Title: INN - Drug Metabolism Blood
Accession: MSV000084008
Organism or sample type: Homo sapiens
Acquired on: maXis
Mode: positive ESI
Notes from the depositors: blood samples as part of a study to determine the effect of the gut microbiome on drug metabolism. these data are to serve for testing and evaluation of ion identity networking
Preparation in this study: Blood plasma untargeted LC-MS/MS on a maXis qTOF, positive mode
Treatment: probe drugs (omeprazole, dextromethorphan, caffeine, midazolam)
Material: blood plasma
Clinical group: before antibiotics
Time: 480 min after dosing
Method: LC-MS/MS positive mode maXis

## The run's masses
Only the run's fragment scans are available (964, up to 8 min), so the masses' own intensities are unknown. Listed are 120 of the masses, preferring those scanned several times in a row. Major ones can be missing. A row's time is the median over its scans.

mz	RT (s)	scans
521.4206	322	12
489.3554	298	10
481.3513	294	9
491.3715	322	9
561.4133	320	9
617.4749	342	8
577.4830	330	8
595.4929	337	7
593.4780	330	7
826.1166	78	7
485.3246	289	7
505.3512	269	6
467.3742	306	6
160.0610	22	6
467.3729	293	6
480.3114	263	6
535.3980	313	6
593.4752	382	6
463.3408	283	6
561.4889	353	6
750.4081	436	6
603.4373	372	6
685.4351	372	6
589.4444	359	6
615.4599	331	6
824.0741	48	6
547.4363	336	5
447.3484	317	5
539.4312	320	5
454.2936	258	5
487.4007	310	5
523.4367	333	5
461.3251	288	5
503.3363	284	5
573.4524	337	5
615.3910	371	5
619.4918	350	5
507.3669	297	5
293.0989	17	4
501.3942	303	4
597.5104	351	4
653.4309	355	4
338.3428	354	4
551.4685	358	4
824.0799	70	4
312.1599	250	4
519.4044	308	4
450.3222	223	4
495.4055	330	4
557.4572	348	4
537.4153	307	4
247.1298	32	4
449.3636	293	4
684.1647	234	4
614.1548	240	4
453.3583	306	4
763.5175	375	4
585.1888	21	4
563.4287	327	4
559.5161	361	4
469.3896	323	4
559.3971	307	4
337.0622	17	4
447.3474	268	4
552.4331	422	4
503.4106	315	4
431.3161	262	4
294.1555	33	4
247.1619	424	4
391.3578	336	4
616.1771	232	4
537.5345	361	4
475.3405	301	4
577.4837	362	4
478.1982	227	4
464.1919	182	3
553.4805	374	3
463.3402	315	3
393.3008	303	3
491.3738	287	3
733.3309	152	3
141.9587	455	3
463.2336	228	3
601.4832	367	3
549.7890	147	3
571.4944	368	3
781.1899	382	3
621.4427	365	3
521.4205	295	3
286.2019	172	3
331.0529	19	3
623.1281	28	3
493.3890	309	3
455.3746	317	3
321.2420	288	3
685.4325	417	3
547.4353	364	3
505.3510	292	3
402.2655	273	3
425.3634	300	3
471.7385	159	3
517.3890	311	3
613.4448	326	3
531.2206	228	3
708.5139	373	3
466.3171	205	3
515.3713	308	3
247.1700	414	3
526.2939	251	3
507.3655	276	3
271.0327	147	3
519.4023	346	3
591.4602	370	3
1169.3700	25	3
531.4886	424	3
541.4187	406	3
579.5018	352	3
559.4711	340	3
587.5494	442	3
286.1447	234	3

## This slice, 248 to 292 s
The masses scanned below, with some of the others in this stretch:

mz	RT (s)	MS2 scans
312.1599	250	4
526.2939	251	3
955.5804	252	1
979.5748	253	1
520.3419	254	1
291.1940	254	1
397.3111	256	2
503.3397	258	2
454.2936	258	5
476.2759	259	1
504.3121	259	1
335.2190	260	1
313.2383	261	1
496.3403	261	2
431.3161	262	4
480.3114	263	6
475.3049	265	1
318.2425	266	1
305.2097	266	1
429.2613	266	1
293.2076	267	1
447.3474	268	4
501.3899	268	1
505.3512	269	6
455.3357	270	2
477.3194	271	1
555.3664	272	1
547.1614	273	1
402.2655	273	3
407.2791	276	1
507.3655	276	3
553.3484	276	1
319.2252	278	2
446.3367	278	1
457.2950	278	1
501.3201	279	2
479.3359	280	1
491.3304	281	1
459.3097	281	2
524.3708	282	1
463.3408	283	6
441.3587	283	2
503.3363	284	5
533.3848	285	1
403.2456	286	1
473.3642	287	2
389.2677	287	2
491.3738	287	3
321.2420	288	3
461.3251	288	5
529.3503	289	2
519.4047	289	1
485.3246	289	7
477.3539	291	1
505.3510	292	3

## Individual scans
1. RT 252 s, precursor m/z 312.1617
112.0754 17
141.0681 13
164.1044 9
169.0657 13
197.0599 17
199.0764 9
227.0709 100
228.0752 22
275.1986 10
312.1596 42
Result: [M+H]+ of C19H21NO3; best candidate, uncertain: Piperettine, O=C(C=CC=CC=Cc1ccc2c(c1)OCO2)N1CCCCC1. Estimated probability 0.68.
Peaks: 312.1596 precursor | 227.0709 C14H11O3+ (loss of C5H11N) | 199.0764 C13H11O2+ (loss of C6H11NO) | 197.0599 C13H9O2+ (loss of C6H13NO) | 169.0657 C12H9O+ (loss of C7H13NO2) | 141.0681 C11H9+ (loss of C8H13NO3) | 112.0754 C6H10NO+
Chance of each structure for C19H21NO3 [M+H]+: Piperettine, O=C(C=CC=CC=Cc1ccc2c(c1)OCO2)N1CCCCC1, p=0.68 | something else, p=0.32

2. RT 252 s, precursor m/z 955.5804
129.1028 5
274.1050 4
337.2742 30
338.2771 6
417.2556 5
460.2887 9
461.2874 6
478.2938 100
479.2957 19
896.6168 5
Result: Tentatively the lipid LPE 18:2 (C23H44NO7P, [2M+H]+). Another ion of the same compound would help confirm this. Estimated probability 0.62.
Peaks: 129.1028 C6H13N2O+

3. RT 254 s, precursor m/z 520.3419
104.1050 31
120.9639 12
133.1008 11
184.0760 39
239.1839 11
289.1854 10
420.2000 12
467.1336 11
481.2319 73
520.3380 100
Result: Tentative composition C26H51NO7P+.

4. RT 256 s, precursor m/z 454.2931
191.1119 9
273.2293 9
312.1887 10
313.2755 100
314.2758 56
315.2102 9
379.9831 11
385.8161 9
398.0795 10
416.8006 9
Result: lysophosphatidylethanolamine; LPE 16:0; C21H44NO7P; [M+H]+.
Peaks: 313.2755 C19H37O3+ (loss of C2H8NO4P)

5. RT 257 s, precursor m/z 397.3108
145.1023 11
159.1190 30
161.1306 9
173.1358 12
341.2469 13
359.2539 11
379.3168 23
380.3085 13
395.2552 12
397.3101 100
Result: Tentative composition C27H41O2+. A better scan would help confirm this.

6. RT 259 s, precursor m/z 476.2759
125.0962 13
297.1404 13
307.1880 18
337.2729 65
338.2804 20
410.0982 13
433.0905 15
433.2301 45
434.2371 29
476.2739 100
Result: Comes out with scan 4, and together they fit one molecule, C21H44NO7P, as [M+H]+ there and [M+Na]+ here. Tentatively the lipid LPE 16:0 (C21H44NO7P, [M+Na]+). A better scan would help confirm this. Estimated probability 0.51.
Peaks: 476.2739 precursor | 433.2301 C19H39NaO7P+ (loss of C2H5N) | 338.2804 C17H41NO3P+ (loss of C4H3NaO4) | 337.2729 C19H38NaO3+ (loss of C2H6NO4P) | 125.0962 C8H13O+

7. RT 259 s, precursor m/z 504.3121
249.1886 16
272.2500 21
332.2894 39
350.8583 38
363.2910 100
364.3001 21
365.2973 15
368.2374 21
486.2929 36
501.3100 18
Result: Likely formula C25H46NO7P ([M+H]+, ion C25H47NO7P+). Estimated probability 0.88. Likely class: Glycerophospholipids. A better scan would help confirm this.
Peaks: 486.2929 C25H45NO6P+ (loss of H2O) | 368.2374 C20H35NO3P+ (loss of C5H12O4) | 364.3001 C19H43NO3P+ (loss of C6H4O4) | 363.2910 C23H39O3+ (loss of C2H8NO4P)

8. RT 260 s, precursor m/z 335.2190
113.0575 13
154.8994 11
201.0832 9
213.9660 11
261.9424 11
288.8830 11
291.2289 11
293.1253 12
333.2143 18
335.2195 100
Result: Tentative composition C18H32NaO4+. A better scan would help confirm this.

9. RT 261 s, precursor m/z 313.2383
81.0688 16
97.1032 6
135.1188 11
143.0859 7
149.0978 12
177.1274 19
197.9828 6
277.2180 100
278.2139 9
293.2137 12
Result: Tentative composition C18H33O4+. Estimated probability 0.59.
Peaks: 277.2180 C18H29O2+ (loss of 2 H2O) | 149.0978 C10H13O+ | 143.0859 C11H11+ | 81.0688 C6H9+

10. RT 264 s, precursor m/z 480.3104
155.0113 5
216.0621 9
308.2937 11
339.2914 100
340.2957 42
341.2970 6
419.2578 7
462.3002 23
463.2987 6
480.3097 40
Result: Level 3: LPE 18:1 | C23H46NO7P | [M+H]+.
Peaks: 480.3097 precursor | 462.3002 C23H45NO6P+ (loss of H2O) | 419.2578 C21H40O6P+ (loss of C2H7NO) | 339.2914 C21H39O3+ (loss of C2H8NO4P) | 308.2937 C20H38NO+ (loss of C3H9O6P) | 216.0621 C5H15NO6P+

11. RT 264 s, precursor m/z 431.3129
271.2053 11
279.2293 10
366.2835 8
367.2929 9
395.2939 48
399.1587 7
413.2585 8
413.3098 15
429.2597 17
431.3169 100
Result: Ion formula C27H43O4+; adduct and structure open. A better scan would help confirm this.

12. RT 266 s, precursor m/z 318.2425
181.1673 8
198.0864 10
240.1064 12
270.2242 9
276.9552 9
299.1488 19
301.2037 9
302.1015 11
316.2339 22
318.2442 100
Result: Tentative composition C18H33NNaO2+. Another ion of the same compound would help confirm this.

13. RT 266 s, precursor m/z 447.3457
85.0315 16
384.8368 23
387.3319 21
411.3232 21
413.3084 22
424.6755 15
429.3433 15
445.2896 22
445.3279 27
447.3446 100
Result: Ion formula C28H47O4+; adduct and structure open. A better scan would help confirm this. Much of the strong signal is not assigned to this ion.

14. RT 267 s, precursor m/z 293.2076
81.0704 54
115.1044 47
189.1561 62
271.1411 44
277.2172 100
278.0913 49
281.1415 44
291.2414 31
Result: Tentative composition C16H30NaO3+. Another ion of the same compound would help confirm this.

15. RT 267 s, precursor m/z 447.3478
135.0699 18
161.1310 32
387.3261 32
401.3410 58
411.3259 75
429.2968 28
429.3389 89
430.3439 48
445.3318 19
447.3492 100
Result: Ion formula C28H47O4+; adduct and structure open. Estimated probability 0.98.
Peaks: 447.3492 precursor | 429.3389 C28H45O3+ (loss of H2O) | 411.3259 C28H43O2+ (loss of 2 H2O) | 401.3410 C27H45O2+ (loss of CH2O2) | 387.3261 C26H43O2+ (loss of C2H4O2) | 161.1310 C12H17+

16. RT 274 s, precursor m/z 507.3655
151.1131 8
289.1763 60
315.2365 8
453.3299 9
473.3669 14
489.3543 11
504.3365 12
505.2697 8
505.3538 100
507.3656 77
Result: Tentative composition C30H51O6+. A better scan would help confirm this.

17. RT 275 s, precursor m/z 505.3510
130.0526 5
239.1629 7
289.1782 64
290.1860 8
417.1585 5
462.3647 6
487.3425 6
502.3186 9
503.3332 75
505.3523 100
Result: Tentative composition C28H50NaO6+. A better scan would help confirm this.

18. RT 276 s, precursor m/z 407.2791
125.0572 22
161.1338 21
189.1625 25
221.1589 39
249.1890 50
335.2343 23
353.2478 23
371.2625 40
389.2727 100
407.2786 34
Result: Tentative composition C24H39O5+. Estimated probability 0.85.
Peaks: 407.2786 precursor | 389.2727 C24H37O4+ (loss of H2O) | 371.2625 C24H35O3+ (loss of 2 H2O) | 353.2478 C24H33O2+ (loss of 3 H2O) | 335.2343 C24H31O+ | 189.1625 C14H21+ | 161.1338 C12H17+

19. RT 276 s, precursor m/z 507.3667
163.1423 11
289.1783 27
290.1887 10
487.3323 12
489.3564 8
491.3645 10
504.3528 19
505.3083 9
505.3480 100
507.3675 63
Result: Tentative composition C30H51O6+. A better scan would help confirm this.

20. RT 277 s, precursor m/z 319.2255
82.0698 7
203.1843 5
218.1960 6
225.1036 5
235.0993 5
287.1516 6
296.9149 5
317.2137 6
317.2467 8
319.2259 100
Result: Tentative composition C20H31O3+. A better scan would help confirm this.

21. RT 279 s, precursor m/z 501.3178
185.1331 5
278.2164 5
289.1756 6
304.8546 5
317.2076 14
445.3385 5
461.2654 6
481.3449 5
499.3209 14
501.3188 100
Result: Formula: undetermined. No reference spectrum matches.

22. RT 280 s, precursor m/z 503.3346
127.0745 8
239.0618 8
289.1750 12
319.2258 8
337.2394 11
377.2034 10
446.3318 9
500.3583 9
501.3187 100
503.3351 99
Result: Tentative composition C28H48NaO6+.

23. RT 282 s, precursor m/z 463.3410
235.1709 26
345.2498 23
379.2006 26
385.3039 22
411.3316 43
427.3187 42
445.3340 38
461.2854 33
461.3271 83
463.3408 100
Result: Ion formula C26H48NaO5+; adduct and structure open. Another ion of the same compound would help confirm this.

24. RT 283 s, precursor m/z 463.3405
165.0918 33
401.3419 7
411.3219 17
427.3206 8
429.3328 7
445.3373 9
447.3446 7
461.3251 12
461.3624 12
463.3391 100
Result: Tentative composition C28H47O5+. A better scan would help confirm this.

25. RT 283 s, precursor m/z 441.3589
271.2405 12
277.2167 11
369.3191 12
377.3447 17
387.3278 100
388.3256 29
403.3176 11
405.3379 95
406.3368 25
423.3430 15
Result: Likely formula C26H48O5 ([M+H]+, ion C26H49O5+). Estimated probability 0.73.
Peaks: 423.3430 C26H47O4+ (loss of H2O) | 405.3379 C26H45O3+ (loss of 2 H2O) | 387.3278 C26H43O2+ (loss of 3 H2O) | 377.3447 C25H45O2+ (loss of CH2O2 + H2O) | 369.3191 C26H41O+
Chance of each structure for C26H48O5 [M+H]+: CCCCCCCCCCCCCCCC(O)CC(O)CC(O)CC1CC=CC(=O)O1, p=0.19 | Passifloricin A, CCCCCCCCCCCCCCC(O)CCC(O)CC(O)CC1CC=CC(=O)O1, p=0.09 | something else, p=0.72

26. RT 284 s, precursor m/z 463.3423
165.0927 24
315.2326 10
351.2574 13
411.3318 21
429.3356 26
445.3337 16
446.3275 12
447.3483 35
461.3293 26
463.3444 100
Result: Comes out with scan 25, and the two masses fit one molecule, C26H48O5, as [M+H]+ there and [M+Na]+ here. That would make the ion C26H48NaO5+.

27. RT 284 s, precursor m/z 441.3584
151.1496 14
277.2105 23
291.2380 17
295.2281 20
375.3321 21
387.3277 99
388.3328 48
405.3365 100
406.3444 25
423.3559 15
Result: Ion formula C26H49O5+; adduct and structure open. Estimated probability 0.93.
Peaks: 405.3365 C26H45O3+ (loss of 2 H2O) | 387.3277 C26H43O2+ (loss of 3 H2O) | 295.2281 C18H31O3+ (loss of C8H18O2) | 151.1496 C11H19+

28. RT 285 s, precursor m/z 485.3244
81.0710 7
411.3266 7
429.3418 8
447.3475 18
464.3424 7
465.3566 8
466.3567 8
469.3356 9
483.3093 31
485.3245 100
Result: Tentative composition C28H46NaO5+. Another ion of the same compound would help confirm this.

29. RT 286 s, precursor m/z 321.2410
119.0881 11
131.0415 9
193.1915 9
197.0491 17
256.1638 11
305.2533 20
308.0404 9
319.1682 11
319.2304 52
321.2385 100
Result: Ion formula C20H33O3+; adduct and structure open. A better scan would help confirm this. Much of the strong signal is not assigned to this ion.

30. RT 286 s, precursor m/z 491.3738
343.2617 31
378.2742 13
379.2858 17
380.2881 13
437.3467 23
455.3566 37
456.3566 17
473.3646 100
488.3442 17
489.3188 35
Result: Tentative composition C30H51O5+. A better scan would help confirm this. Estimated probability 0.85.
Peaks: 473.3646 C30H49O4+ (loss of H2O) | 455.3566 C30H47O3+ (loss of 2 H2O) | 379.2858 C23H39O4+ (loss of C7H12O) | 343.2617 C23H35O2+ (loss of C7H16O3)

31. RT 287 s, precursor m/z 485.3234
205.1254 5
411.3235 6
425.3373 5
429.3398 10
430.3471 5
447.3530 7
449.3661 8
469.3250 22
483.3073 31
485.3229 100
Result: Tentative composition C28H46NaO5+. Another ion of the same compound would help confirm this.

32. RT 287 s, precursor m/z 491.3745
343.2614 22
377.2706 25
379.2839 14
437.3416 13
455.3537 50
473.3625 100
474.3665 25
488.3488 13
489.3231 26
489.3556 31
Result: Ion formula C30H51O5+; adduct and structure open. Estimated probability 0.94.
Peaks: 473.3625 C30H49O4+ (loss of H2O) | 455.3537 C30H47O3+ (loss of 2 H2O) | 437.3416 C30H45O2+ (loss of 3 H2O) | 379.2839 C23H39O4+ (loss of C7H12O) | 377.2706 C23H37O4+ (loss of C7H14O) | 343.2614 C23H35O2+ (loss of C7H16O3)

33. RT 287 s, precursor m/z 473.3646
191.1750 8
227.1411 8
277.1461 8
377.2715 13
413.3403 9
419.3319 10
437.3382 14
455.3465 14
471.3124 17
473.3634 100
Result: Tentative composition C30H49O4+. A better scan would help confirm this.

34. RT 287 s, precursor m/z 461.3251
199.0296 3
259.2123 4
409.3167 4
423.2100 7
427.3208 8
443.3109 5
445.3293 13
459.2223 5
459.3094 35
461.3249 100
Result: Neutral losses: H2O to 443.3109. Formula: undetermined. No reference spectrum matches.

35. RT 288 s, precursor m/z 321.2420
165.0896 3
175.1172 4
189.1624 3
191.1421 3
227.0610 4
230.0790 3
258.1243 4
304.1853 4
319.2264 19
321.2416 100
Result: Ion formula C20H33O3+; adduct and structure open. A better scan would help confirm this.

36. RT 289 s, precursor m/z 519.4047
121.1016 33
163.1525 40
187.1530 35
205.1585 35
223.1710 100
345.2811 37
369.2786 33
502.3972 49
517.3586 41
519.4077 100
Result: Tentative composition C32H55O5+.

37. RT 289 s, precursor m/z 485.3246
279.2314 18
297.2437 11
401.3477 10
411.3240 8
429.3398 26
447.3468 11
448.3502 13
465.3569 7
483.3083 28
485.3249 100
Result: Tentative composition C28H46NaO5+. Another ion of the same compound would help confirm this.

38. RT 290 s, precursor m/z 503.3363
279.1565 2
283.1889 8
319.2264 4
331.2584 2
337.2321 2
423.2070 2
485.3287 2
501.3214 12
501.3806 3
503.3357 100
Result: Neutral losses: H2O to 485.3287. Formula: undetermined. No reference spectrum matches.

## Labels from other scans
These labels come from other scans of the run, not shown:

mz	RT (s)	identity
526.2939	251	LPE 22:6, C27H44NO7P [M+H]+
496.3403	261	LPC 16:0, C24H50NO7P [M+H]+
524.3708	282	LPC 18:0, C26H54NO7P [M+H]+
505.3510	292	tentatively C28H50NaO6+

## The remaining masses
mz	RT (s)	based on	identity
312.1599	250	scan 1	tentatively Piperettine, C19H21NO3 [M+H]+
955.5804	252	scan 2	tentatively LPE 18:2, C23H44NO7P [2M+H]+
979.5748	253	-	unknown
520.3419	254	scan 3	tentatively C26H51NO7P+
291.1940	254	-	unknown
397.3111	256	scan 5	tentatively C27H41O2+
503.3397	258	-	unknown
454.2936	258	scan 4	LPE 16:0, C21H44NO7P [M+H]+
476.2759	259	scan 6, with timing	probably [M+Na]+ of the molecule that gives 454.2936 (LPE 16:0)
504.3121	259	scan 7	probably C25H46NO7P [M+H]+
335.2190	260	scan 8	tentatively C18H32NaO4+
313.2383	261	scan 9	tentatively C18H33O4+
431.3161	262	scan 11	probably C27H43O4+
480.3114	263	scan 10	LPE 18:1, C23H46NO7P [M+H]+
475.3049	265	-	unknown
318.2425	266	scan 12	tentatively C18H33NNaO2+
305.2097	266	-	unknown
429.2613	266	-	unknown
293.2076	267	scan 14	tentatively C16H30NaO3+
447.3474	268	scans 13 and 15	probably C28H47O4+ (the spectrum may be mixed)
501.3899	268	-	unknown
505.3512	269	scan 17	tentatively C28H50NaO6+
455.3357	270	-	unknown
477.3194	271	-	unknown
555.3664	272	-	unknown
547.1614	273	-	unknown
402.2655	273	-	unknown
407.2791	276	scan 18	tentatively C24H39O5+
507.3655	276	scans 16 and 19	tentatively C30H51O6+
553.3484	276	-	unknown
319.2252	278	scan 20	tentatively C20H31O3+
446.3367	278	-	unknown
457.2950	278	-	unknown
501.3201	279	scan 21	unknown
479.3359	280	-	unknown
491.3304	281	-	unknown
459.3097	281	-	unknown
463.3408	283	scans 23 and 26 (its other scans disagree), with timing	probably [M+Na]+ of the molecule that gives 441.3587 (C26H48O5)
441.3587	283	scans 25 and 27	probably C26H48O5 [M+H]+
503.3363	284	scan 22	tentatively C28H48NaO6+
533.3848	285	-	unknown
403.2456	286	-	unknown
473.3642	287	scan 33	tentatively C30H49O4+
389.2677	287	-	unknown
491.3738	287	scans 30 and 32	tentatively C30H51O5+
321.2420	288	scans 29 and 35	probably C20H33O3+ (the spectrum may be mixed)
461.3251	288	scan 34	unknown
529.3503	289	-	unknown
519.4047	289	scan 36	tentatively C32H55O5+
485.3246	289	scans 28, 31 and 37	tentatively C28H46NaO5+
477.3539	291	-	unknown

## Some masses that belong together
- At 258 s, 2 masses probably come from one molecule, LPE 16:0 (C21H44NO7P): 454.2936 [M+H]+ and 476.2759 [M+Na]+.
- At 283 s, 2 masses probably come from one molecule, C26H48O5: 441.3587 [M+H]+ and 463.3408 [M+Na]+.